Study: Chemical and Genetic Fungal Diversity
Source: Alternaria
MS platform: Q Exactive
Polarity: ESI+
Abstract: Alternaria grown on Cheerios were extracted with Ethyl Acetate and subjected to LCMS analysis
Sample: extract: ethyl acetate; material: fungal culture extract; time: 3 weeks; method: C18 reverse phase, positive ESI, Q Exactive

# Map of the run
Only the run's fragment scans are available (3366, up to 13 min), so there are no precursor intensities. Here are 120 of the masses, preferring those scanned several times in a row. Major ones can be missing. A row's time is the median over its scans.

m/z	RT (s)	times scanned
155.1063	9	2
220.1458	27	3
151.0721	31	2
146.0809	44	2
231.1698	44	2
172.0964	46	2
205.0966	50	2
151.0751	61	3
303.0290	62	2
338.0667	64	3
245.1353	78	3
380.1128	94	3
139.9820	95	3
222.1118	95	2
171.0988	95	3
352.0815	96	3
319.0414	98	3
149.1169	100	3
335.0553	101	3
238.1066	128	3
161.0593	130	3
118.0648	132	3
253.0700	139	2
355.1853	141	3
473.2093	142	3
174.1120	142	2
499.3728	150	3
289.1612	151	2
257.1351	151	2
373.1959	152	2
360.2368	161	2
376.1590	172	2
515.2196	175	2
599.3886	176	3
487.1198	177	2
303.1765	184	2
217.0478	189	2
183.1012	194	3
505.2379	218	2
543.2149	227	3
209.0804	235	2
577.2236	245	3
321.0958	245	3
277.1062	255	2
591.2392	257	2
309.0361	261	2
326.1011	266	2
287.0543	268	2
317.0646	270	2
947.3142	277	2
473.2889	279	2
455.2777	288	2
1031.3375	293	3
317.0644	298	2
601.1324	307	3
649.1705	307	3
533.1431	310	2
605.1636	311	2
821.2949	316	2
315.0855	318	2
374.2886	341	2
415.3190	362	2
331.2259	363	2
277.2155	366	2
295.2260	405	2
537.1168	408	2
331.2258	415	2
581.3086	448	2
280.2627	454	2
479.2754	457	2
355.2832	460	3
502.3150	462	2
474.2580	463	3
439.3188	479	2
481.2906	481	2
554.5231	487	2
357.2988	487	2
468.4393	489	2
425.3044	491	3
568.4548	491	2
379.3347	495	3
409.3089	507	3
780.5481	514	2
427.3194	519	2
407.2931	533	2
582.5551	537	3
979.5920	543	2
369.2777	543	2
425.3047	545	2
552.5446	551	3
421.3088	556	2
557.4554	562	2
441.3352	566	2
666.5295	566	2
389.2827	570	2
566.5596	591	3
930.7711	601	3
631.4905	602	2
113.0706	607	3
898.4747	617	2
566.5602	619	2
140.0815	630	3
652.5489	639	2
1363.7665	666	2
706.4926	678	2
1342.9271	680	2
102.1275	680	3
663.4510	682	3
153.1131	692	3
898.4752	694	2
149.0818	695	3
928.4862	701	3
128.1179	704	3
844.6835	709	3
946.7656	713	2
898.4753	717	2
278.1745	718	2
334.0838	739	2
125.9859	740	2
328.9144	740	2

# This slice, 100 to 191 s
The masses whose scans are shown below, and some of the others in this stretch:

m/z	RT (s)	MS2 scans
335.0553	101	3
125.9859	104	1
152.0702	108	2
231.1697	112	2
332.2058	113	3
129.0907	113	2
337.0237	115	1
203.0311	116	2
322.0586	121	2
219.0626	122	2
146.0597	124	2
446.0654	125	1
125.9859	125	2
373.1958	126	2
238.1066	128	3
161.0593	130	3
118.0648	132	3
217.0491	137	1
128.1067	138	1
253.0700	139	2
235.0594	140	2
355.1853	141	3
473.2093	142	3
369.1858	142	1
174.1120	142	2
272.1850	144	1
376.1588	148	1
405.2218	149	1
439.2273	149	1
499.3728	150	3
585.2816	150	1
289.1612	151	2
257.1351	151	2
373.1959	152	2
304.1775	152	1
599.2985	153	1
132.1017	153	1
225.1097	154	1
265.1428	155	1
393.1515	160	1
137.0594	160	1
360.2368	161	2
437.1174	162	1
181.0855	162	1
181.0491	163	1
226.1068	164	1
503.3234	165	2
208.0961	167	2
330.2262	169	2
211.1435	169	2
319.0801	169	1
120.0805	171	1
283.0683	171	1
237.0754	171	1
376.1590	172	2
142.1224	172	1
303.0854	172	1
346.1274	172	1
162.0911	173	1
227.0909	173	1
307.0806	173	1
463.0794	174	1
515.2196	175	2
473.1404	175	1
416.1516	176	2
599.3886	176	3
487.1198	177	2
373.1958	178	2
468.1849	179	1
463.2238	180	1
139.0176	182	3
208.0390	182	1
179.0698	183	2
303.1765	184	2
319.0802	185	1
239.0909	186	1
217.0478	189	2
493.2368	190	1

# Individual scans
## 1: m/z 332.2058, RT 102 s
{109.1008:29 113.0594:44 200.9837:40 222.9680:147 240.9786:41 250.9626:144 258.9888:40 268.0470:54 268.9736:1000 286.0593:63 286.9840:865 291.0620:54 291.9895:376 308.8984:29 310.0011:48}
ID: Best ion formula, uncertain: C16H30NO6+. This scan alone may not settle the call. Much of the strong signal is not assigned to this ion.

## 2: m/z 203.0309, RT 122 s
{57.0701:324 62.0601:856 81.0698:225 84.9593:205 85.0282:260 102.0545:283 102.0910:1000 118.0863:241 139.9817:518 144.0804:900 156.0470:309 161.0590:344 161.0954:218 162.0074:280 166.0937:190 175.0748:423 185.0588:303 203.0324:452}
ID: Best ion formula, uncertain: C9H8NaO4+. This ion alone may not settle the call.

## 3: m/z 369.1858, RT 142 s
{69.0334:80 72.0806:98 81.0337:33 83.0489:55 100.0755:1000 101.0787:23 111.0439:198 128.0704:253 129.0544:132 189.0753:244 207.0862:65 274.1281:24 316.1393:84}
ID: C14H29N2O9+; most likely C14H25NO9 as [M+NH4]+. No structure assigned. Estimated probability 0.93. Class: Carboxylic acids and derivatives.
Peak assignments:
- m/z 316.1393 C14H22NO7+ (2 H2O + NH3 lost)
- m/z 207.0862 C8H15O6+ (C6H14N2O3 lost)
- m/z 189.0753 C8H13O5+ (C6H16N2O4 lost)
- m/z 129.0544 C6H9O3+
- m/z 128.0704 C6H10NO2+
- m/z 111.0439 C6H7O2+
- m/z 100.0755 C5H10NO+
- m/z 83.0489 C5H7O+
- m/z 72.0806 C4H10N+
- m/z 69.0334 C4H5O+

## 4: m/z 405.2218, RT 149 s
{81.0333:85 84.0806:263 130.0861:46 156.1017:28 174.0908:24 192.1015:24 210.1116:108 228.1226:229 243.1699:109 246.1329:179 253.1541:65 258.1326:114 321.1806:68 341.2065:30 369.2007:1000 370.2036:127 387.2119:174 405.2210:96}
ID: C18H33N2O8+; most likely C18H32N2O8 as [M+H]+. No structure assigned. Estimated probability 0.86.
Peak assignments:
- m/z 405.2210 precursor
- m/z 387.2119 C18H31N2O7+ (H2O lost)
- m/z 369.2007 C18H29N2O6+ (2 H2O lost)
- m/z 321.1806 C17H25N2O4+
- m/z 258.1326 C12H20NO5+ (C6H13NO3 lost)
- m/z 253.1541 C13H21N2O3+ (C5H12O5 lost)
- m/z 246.1329 C11H20NO5+ (C7H13NO3 lost)
- m/z 243.1699 C12H23N2O3+ (C6H10O5 lost)
- m/z 228.1226 C11H18NO4+ (C7H15NO4 lost)
- m/z 210.1116 C11H16NO3+ (C7H17NO5 lost)
- m/z 130.0861 C6H12NO2+
- m/z 84.0806 C5H10N+
- m/z 81.0333 C5H5O+

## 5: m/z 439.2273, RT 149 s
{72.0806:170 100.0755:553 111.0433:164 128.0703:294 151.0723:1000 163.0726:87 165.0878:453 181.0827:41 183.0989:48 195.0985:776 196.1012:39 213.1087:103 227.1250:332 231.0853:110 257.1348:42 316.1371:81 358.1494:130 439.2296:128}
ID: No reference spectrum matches. No confident formula. By mass alone: 128.0703 C6H10NO2+, 111.0433 C6H7O2+, 100.0755 C5H10NO+, 72.0806 C4H10N+.

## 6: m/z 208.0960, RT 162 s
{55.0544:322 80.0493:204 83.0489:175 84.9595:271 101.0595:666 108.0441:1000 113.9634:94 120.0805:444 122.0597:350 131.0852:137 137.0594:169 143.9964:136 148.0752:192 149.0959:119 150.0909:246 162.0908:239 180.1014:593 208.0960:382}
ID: Composition C11H14NO3+; not identified further. Estimated probability 0.99.
Peak assignments:
- m/z 208.0960 precursor
- m/z 180.1014 C10H14NO2+ (CO lost)
- m/z 162.0908 C10H12NO+ (CH2O2 lost)
- m/z 150.0909 C9H12NO+ (C2H2O2 lost)
- m/z 149.0959 C10H13O+ (CHNO2 lost)
- m/z 148.0752 C9H10NO+ (C2H4O2 lost)
- m/z 137.0594 C8H9O2+ (C3H5NO lost)
- m/z 131.0852 C10H11+ (CH3NO3 lost)
- m/z 122.0597 C7H8NO+ (C4H6O2 lost)
- m/z 120.0805 C8H10N+ (C3H4O3 lost)
- m/z 108.0441 C6H6NO+ (C5H8O2 lost)
- m/z 101.0595 C5H9O2+ (C6H5NO lost)
- m/z 83.0489 C5H7O+ (C6H7NO2 lost)
- m/z 80.0493 C5H6N+ (C6H8O3 lost)
- m/z 55.0544 C4H7+ (C7H7NO3 lost)

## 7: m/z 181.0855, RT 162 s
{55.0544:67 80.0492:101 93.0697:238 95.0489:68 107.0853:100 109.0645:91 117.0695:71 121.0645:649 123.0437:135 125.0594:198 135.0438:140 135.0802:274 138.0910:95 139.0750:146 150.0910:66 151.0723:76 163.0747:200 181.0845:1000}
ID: C10H13O3+; most likely C10H12O3 as [M+H]+. No structure assigned. Estimated probability 0.85.
Peak assignments:
- m/z 181.0845 precursor
- m/z 163.0747 C10H11O2+ (H2O lost)
- m/z 139.0750 C8H11O2+ (C2H2O lost)
- m/z 135.0802 C9H11O+ (CH2O2 lost)
- m/z 135.0438 C8H7O2+ (C2H6O lost)
- m/z 125.0594 C7H9O2+ (C3H4O lost)
- m/z 123.0437 C7H7O2+ (C3H6O lost)
- m/z 121.0645 C8H9O+ (C2H4O2 lost)
- m/z 117.0695 C9H9+ (CH2O2 + H2O lost)
- m/z 109.0645 C7H9O+ (C3H4O2 lost)
- m/z 107.0853 C8H11+ (C2H2O3 lost)
- m/z 95.0489 C6H7O+ (C4H6O2 lost)
- m/z 93.0697 C7H9+ (C3H4O3 lost)
- m/z 55.0544 C4H7+ (C6H6O3 lost)

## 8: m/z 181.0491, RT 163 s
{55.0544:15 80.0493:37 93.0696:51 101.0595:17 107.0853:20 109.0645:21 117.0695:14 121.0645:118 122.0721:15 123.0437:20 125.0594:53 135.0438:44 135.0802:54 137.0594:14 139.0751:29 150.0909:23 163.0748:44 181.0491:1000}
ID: Composition C9H9O4+; not identified further. Possibly formed in the source. Estimated probability 1.00.
Peak assignments:
- m/z 181.0491 precursor
- m/z 137.0594 C8H9O2+ (CO2 lost)
- m/z 135.0438 C8H7O2+ (CH2O2 lost)
- m/z 125.0594 C7H9O2+ (C2O2 lost)
- m/z 123.0437 C7H7O2+ (C2H2O2 lost)
- m/z 109.0645 C7H9O+ (C2O3 lost)
- m/z 93.0696 C7H9+ (C2O4 lost)

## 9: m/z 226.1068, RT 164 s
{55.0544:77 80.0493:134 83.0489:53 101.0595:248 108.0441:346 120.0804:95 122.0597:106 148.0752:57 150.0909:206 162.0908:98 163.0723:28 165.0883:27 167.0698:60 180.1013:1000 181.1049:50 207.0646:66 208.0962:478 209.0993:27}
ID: C11H16NO4+; most likely C11H15NO4 as [M+H]+. No structure assigned. Estimated probability 1.00.
Peak assignments:
- m/z 208.0962 C11H14NO3+ (H2O lost)
- m/z 180.1013 C10H14NO2+ (CH2O2 lost)
- m/z 167.0698 C9H11O3+ (C2H5NO lost)
- m/z 162.0908 C10H12NO+ (CH2O2 + H2O lost)
- m/z 150.0909 C9H12NO+ (C2H4O3 lost)
- m/z 148.0752 C9H10NO+ (C2H6O3 lost)
- m/z 122.0597 C7H8NO+ (C4H8O3 lost)
- m/z 120.0804 C8H10N+ (C3H6O4 lost)
- m/z 108.0441 C6H6NO+ (C5H10O3 lost)
- m/z 101.0595 C5H9O2+ (C6H7NO2 lost)
- m/z 83.0489 C5H7O+ (C6H9NO3 lost)
- m/z 80.0493 C5H6N+ (C6H10O4 lost)
- m/z 55.0544 C4H7+ (C7H9NO4 lost)
Possible structures for C11H15NO4 [M+H]+ (probability):
- 11% 5-[2-formyl-5-(hydroxymethyl)pyrrol-1-yl]pentanoic acid, O=Cc1ccc(CO)n1CCCCC(=O)O (in silico)
- 89% none of these

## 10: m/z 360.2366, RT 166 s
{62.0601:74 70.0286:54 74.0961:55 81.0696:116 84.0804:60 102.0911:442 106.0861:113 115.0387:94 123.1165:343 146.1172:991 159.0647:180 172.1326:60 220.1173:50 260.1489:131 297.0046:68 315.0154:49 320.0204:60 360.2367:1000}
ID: C18H34NO6+; most likely C18H33NO6 as [M+H]+. No structure assigned. Estimated probability 0.96.
Peak assignments:
- m/z 360.2367 precursor
- m/z 260.1489 C12H22NO5+ (C6H12O lost)
- m/z 220.1173 C9H18NO5+ (C9H16O lost)
- m/z 172.1326 C9H18NO2+ (C9H16O4 lost)
- m/z 159.0647 C7H11O4+
- m/z 146.1172 C7H16NO2+
- m/z 123.1165 C9H15+
- m/z 115.0387 C5H7O3+
- m/z 106.0861 C4H12NO2+
- m/z 102.0911 C5H12NO+
- m/z 84.0804 C5H10N+
- m/z 81.0696 C6H9+
- m/z 74.0961 C4H12N+
- m/z 70.0286 C3H4NO+
- m/z 62.0601 C2H8NO+
Possible structures for C18H33NO6 [M+H]+ (probability):
- 4% COC(=O)CCC(=O)OC1CC(C)(C)N(OCC(C)(C)O)C(C)(C)C1
- 3% CC(C)(O)CON1C(C)(C)CC(OC(=O)CCCC(=O)O)CC1(C)C
- 3% CC1(C)CC(O)CC(C)(C)N1CCOCCOC(=O)CCCC(=O)O (in silico)
- 90% none of these

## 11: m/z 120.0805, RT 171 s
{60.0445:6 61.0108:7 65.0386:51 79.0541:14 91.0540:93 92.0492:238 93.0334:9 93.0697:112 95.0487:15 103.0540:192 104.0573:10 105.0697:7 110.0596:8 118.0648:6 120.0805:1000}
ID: Composition C8H10N+; not identified further. Estimated probability 1.00.
Peak assignments:
- m/z 120.0805 precursor
- m/z 103.0540 C8H7+ (NH3 lost)
- m/z 93.0697 C7H9+ (HCN lost)
- m/z 92.0492 C6H6N+ (C2H4 lost)
- m/z 91.0540 C7H7+ (CH3N lost)
- m/z 79.0541 C6H7+ (C2H3N lost)
- m/z 65.0386 C5H5+ (C3H5N lost)

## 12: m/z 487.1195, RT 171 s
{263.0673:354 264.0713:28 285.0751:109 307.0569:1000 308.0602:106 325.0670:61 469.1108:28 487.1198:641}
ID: C22H24NaO11+; most likely C22H24O11 as [M+Na]+. No structure assigned. Estimated probability 0.87.
Peak assignments:
- m/z 487.1198 precursor
- m/z 325.0670 C16H14NaO6+ (C6H10O5 lost)
- m/z 307.0569 C16H12NaO5+ (C6H12O6 lost)
- m/z 285.0751 C16H13O5+
- m/z 263.0673 C15H12NaO3+
Possible structures for C22H24O11 [M+Na]+ (probability):
- 15% COc1cc2c(c(OC3OC(CO)C(O)C(O)C3O)c1)Oc1ccccc1C(CC(=O)O)O2
- 4% COc1cc(O)c2c(=O)cc(C3(O)C=CC(OC4OC(CO)C(O)C(O)C4O)C=C3)oc2c1
- 81% none of these

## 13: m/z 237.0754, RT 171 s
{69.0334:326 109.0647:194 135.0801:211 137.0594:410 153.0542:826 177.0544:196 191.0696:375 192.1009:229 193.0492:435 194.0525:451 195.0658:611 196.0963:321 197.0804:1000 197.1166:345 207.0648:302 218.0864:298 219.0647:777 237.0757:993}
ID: Level 4: C12H12O5 | [M+H]+.
Peak assignments:
- m/z 237.0757 precursor
- m/z 219.0647 C12H11O4+ (H2O lost)
- m/z 207.0648 C11H11O4+ (CH2O lost)
- m/z 193.0492 C10H9O4+ (C2H4O lost)
- m/z 191.0696 C11H11O3+ (CH2O2 lost)
- m/z 177.0544 C10H9O3+ (C2H4O2 lost)
- m/z 153.0542 C8H9O3+ (C4H4O2 lost)
- m/z 137.0594 C8H9O2+ (C4H4O3 lost)
- m/z 135.0801 C9H11O+ (C3H2O4 lost)
- m/z 109.0647 C7H9O+ (C5H4O4 lost)
- m/z 69.0334 C4H5O+ (C8H8O4 lost)

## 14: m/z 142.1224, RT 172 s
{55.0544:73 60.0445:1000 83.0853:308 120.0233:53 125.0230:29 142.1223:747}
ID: C8H16NO+; most likely C8H15NO as [M+H]+. No structure assigned. Estimated probability 0.93.
Peak assignments:
- m/z 142.1223 precursor
- m/z 83.0853 C6H11+ (C2H5NO lost)
- m/z 60.0445 C2H6NO+ (C6H10 lost)
- m/z 55.0544 C4H7+ (C4H9NO lost)
Possible structures for C8H15NO [M+H]+ (probability):
- 47% N-Cyclohexylacetamide, CC(=O)NC1CCCCC1
- 53% none of these

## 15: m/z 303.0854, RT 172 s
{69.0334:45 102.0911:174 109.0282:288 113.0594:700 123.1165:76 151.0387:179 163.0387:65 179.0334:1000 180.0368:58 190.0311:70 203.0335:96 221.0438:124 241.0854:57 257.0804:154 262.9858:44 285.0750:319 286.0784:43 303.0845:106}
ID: C16H15O6+; most likely C16H14O6 as [M+H]+. No structure assigned. Estimated probability 0.94.
Peak assignments:
- m/z 303.0845 precursor
- m/z 285.0750 C16H13O5+ (H2O lost)
- m/z 257.0804 C15H13O4+ (CH2O2 lost)
- m/z 241.0854 C15H13O3+ (CH2O3 lost)
- m/z 221.0438 C11H9O5+ (C5H6O lost)
- m/z 203.0335 C11H7O4+ (C5H8O2 lost)
- m/z 179.0334 C9H7O4+ (C7H8O2 lost)
- m/z 163.0387 C9H7O3+ (C7H8O3 lost)
- m/z 151.0387 C8H7O3+ (C8H8O3 lost)
- m/z 113.0594 C6H9O2+ (C10H6O4 lost)
- m/z 109.0282 C6H5O2+ (C10H10O4 lost)
- m/z 69.0334 C4H5O+
Possible structures for C16H14O6 [M+H]+ (probability):
- 10% Ascomfuran B, COc1cc(O)c2c(c1)C(=O)OC2c1c(O)cc(C)cc1O
- 5% COc1cc(O)c2c(c1)C(c1c(O)cc(C)cc1O)OC2=O
- 85% none of these

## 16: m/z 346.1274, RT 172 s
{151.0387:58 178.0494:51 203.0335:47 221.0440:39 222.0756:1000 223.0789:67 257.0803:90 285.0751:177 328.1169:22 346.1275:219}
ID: C18H20NO6+; most likely C18H19NO6 as [M+H]+. No structure assigned. Estimated probability 0.95.
Peak assignments:
- m/z 346.1275 precursor
- m/z 285.0751 C16H13O5+ (C2H7NO lost)
- m/z 257.0803 C15H13O4+ (C3H7NO2 lost)
- m/z 222.0756 C11H12NO4+ (C7H8O2 lost)
- m/z 203.0335 C11H7O4+ (C7H13NO2 lost)
- m/z 178.0494 C9H8NO3+ (C9H12O3 lost)
- m/z 151.0387 C8H7O3+ (C10H13NO3 lost)

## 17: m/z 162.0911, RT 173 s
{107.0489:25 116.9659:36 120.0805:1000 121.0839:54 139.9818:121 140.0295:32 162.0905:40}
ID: Composition C10H12NO+; not identified further. Possibly formed in the source. Estimated probability 1.00.
Peak assignments:
- m/z 162.0905 precursor
- m/z 120.0805 C8H10N+ (C2H2O lost)

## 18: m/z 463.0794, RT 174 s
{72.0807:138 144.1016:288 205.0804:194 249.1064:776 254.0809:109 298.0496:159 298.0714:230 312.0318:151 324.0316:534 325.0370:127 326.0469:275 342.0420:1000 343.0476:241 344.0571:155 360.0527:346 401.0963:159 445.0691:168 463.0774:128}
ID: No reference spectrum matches. No confident formula. Mass differences fit H2O to 445.0691. By mass alone: 144.1016 C7H14NO2+, 72.0807 C4H10N+.

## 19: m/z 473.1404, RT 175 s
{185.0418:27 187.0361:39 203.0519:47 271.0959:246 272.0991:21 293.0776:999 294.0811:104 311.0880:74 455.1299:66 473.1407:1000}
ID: C22H26NaO10+; most likely C22H26O10 as [M+Na]+. No structure assigned. Estimated probability 0.99.
Peak assignments:
- m/z 473.1407 precursor
- m/z 455.1299 C22H24NaO9+ (H2O lost)
- m/z 311.0880 C16H16NaO5+ (C6H10O5 lost)
- m/z 293.0776 C16H14NaO4+ (C6H12O6 lost)
- m/z 271.0959 C16H15O4+
- m/z 203.0519 C6H12NaO6+

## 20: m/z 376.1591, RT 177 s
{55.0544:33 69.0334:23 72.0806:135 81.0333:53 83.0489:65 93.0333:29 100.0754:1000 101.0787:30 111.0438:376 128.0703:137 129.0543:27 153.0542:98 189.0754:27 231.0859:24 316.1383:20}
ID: Composition C16H26NO9+; not identified further. Estimated probability 0.97.
Peak assignments:
- m/z 153.0542 C8H9O3+
- m/z 128.0703 C6H10NO2+
- m/z 111.0438 C6H7O2+
- m/z 100.0754 C5H10NO+
- m/z 83.0489 C5H7O+
- m/z 81.0333 C5H5O+
- m/z 72.0806 C4H10N+

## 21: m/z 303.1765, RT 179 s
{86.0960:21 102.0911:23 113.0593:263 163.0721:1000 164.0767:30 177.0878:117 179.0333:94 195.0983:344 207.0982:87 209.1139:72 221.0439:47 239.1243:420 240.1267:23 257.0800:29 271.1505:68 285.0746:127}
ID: Best ion formula, uncertain: C11H23N6O4+. Estimated probability 0.69.
Peak assignments:
- m/z 271.1505 C10H19N6O3+ (CH4O lost)
- m/z 239.1243 C9H15N6O2+
- m/z 209.1139 C8H13N6O+
- m/z 207.0982 C8H11N6O+
- m/z 163.0721 C6H7N6+
- m/z 113.0593 C6H9O2+ (C5H14N6O2 lost)

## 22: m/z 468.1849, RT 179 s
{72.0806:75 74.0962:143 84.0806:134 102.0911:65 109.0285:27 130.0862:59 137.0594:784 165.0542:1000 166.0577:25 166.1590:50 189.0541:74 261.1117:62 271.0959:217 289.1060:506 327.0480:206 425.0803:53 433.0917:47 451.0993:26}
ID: Comes out with scan 19, and the two masses fit one molecule, C22H26O10, as [M+Na]+ there and [M+NH4]+ here. So this ion is probably C22H30NO10+.
Peak assignments:
- m/z 289.1060 C16H17O5+ (C6H13NO5 lost)
- m/z 271.0959 C16H15O4+ (C6H15NO6 lost)
- m/z 261.1117 C15H17O4+
- m/z 189.0541 C11H9O3+
- m/z 166.1590 C11H20N+
- m/z 165.0542 C9H9O3+
- m/z 137.0594 C8H9O2+

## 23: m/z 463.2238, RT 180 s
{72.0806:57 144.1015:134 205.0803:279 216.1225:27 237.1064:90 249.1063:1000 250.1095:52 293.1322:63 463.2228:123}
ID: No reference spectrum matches. No confident formula. By mass alone: 144.1015 C7H14NO2+, 72.0806 C4H10N+.

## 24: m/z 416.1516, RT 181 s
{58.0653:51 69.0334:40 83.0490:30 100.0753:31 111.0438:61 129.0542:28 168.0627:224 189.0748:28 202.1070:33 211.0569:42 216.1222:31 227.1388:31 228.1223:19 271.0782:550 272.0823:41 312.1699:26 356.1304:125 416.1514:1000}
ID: Best ion formula, uncertain: C16H27NNaO10+. Estimated probability 0.63.
Peak assignments:
- m/z 416.1514 precursor
- m/z 356.1304 C14H23NNaO8+ (C2H4O2 lost)
- m/z 271.0782 C10H16NaO7+ (C6H11NO3 lost)
- m/z 216.1222 C10H18NO4+
- m/z 211.0569 C8H12NaO5+
- m/z 202.1070 C9H16NO4+
- m/z 189.0748 C8H13O5+
- m/z 168.0627 C6H11NNaO3+
- m/z 129.0542 C6H9O3+
- m/z 111.0438 C6H7O2+
- m/z 100.0753 C5H10NO+
- m/z 83.0490 C5H7O+
- m/z 69.0334 C4H5O+
- m/z 58.0653 C3H8N+

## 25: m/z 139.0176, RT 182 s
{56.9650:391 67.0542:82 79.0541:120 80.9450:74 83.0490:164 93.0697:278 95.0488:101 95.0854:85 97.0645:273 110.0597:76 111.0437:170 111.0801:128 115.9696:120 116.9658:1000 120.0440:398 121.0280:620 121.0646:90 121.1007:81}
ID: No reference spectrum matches. No confident formula.

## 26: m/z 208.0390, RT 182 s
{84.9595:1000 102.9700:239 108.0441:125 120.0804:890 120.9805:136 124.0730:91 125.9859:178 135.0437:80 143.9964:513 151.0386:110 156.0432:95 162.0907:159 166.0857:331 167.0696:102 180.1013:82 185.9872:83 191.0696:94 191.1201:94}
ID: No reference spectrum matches. No confident formula.

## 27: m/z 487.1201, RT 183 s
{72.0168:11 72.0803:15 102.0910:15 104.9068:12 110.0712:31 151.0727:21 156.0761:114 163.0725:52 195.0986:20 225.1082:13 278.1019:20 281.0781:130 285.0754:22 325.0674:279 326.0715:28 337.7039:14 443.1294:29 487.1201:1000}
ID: Best ion formula, uncertain: C22H24NaO11+. Estimated probability 0.70.
Peak assignments:
- m/z 487.1201 precursor
- m/z 443.1294 C21H24NaO9+ (CO2 lost)
- m/z 325.0674 C16H14NaO6+ (C6H10O5 lost)
- m/z 285.0754 C16H13O5+
- m/z 281.0781 C15H14NaO4+
- m/z 225.1082 C10H18NaO4+
- m/z 195.0986 C9H16NaO3+
- m/z 163.0725 C8H12NaO2+
- m/z 151.0727 C7H12NaO2+

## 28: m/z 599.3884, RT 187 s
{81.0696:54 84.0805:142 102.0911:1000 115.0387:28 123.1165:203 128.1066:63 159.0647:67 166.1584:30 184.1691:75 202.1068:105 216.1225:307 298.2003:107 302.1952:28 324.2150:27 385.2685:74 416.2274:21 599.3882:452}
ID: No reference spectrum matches. Candidate ion formulas, none certain: C31H55N2O9+ 0.66. Assuming C31H55N2O9+: assigned product ions: 385.2685 C20H37N2O5+, 298.2003 C16H28NO4+, 216.1225 C10H18NO4+, 202.1068 C9H16NO4+, 184.1691 C11H22NO+, 159.0647 C7H11O4+, 128.1066 C7H14NO+, 123.1165 C9H15+, 102.0911 C5H12NO+, 84.0805 C5H10N+, 81.0696 C6H9+.

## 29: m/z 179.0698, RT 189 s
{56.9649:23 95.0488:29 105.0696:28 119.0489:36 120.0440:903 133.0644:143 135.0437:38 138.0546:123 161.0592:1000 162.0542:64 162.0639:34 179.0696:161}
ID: C10H11O3+; most likely C10H10O3 as [M+H]+. No structure assigned. Estimated probability 0.81.
Peak assignments:
- m/z 179.0696 precursor
- m/z 161.0592 C10H9O2+ (H2O lost)
- m/z 133.0644 C9H9O+ (CH2O2 lost)

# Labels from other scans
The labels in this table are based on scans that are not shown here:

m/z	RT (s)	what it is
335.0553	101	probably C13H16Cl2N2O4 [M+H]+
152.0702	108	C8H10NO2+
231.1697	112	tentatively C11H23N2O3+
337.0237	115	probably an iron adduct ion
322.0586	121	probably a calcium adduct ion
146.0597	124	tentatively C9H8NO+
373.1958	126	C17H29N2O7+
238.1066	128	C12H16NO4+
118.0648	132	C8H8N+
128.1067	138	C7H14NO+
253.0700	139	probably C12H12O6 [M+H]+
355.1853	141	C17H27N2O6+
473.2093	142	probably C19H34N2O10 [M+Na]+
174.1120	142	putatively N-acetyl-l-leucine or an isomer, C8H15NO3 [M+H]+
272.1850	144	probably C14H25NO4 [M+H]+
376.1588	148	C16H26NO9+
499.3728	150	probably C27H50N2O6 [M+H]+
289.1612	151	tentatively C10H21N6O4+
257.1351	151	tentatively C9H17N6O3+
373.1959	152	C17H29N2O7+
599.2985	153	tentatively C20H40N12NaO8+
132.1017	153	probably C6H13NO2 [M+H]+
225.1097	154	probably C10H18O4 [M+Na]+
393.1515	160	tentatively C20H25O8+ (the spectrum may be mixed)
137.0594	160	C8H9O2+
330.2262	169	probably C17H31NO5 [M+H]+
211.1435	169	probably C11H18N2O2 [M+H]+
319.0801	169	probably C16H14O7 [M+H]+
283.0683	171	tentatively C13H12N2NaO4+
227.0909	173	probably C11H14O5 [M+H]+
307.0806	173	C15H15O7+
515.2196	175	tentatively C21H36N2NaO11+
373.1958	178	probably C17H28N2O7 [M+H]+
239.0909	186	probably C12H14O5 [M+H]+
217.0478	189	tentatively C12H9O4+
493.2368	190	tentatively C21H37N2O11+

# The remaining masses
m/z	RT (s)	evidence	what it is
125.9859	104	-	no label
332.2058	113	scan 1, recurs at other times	tentatively C16H30NO6+ (the spectrum may be mixed) (perhaps background, or a peak's tail)
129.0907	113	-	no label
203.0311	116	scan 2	tentatively C9H8NaO4+
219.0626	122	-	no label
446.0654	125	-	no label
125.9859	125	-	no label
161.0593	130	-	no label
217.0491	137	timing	probably [M+H-2H2O]+ of the molecule that gives 253.0700 (C12H12O6)
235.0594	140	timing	probably [M+H-H2O]+ of the molecule that gives 253.0700 (C12H12O6)
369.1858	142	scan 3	probably C14H25NO9 [M+NH4]+
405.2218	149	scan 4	probably C18H32N2O8 [M+H]+
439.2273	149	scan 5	no label
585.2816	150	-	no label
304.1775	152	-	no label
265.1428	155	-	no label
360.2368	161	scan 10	probably C18H33NO6 [M+H]+
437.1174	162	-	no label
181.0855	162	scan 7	probably C10H12O3 [M+H]+
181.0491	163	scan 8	C9H9O4+
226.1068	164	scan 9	probably C11H15NO4 [M+H]+
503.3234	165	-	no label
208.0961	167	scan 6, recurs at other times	C11H14NO3+ (perhaps background, or a peak's tail)
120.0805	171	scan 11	C8H10N+
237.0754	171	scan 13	probably C12H12O5 [M+H]+
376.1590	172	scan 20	C16H26NO9+
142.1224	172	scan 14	probably C8H15NO [M+H]+
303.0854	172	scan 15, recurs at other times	probably C16H14O6 [M+H]+ (perhaps background, or a peak's tail)
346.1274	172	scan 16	probably C18H19NO6 [M+H]+
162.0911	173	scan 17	C10H12NO+
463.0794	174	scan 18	no label
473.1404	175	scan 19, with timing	probably [M+Na]+ of the molecule that gives 468.1849 (C22H26O10)
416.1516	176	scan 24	tentatively C16H27NNaO10+
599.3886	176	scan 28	no label
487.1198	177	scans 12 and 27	probably C22H24O11 [M+Na]+
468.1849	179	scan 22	probably C22H26O10 [M+NH4]+
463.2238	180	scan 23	no label
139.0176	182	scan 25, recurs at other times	no label (perhaps background, or a peak's tail)
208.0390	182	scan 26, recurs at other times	no label (perhaps background, or a peak's tail)
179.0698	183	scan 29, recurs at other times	probably C10H10O3 [M+H]+ (perhaps background, or a peak's tail)
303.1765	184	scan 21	tentatively C11H23N6O4+
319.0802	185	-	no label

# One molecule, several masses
- At 139 s, 3 masses probably come from one molecule, C12H12O6: 253.0700 [M+H]+, 235.0594 [M+H-H2O]+ and 217.0491 [M+H-2H2O]+.
- At 179 s, 2 masses probably come from one molecule, C22H26O10: 468.1849 [M+NH4]+ and 473.1404 [M+Na]+.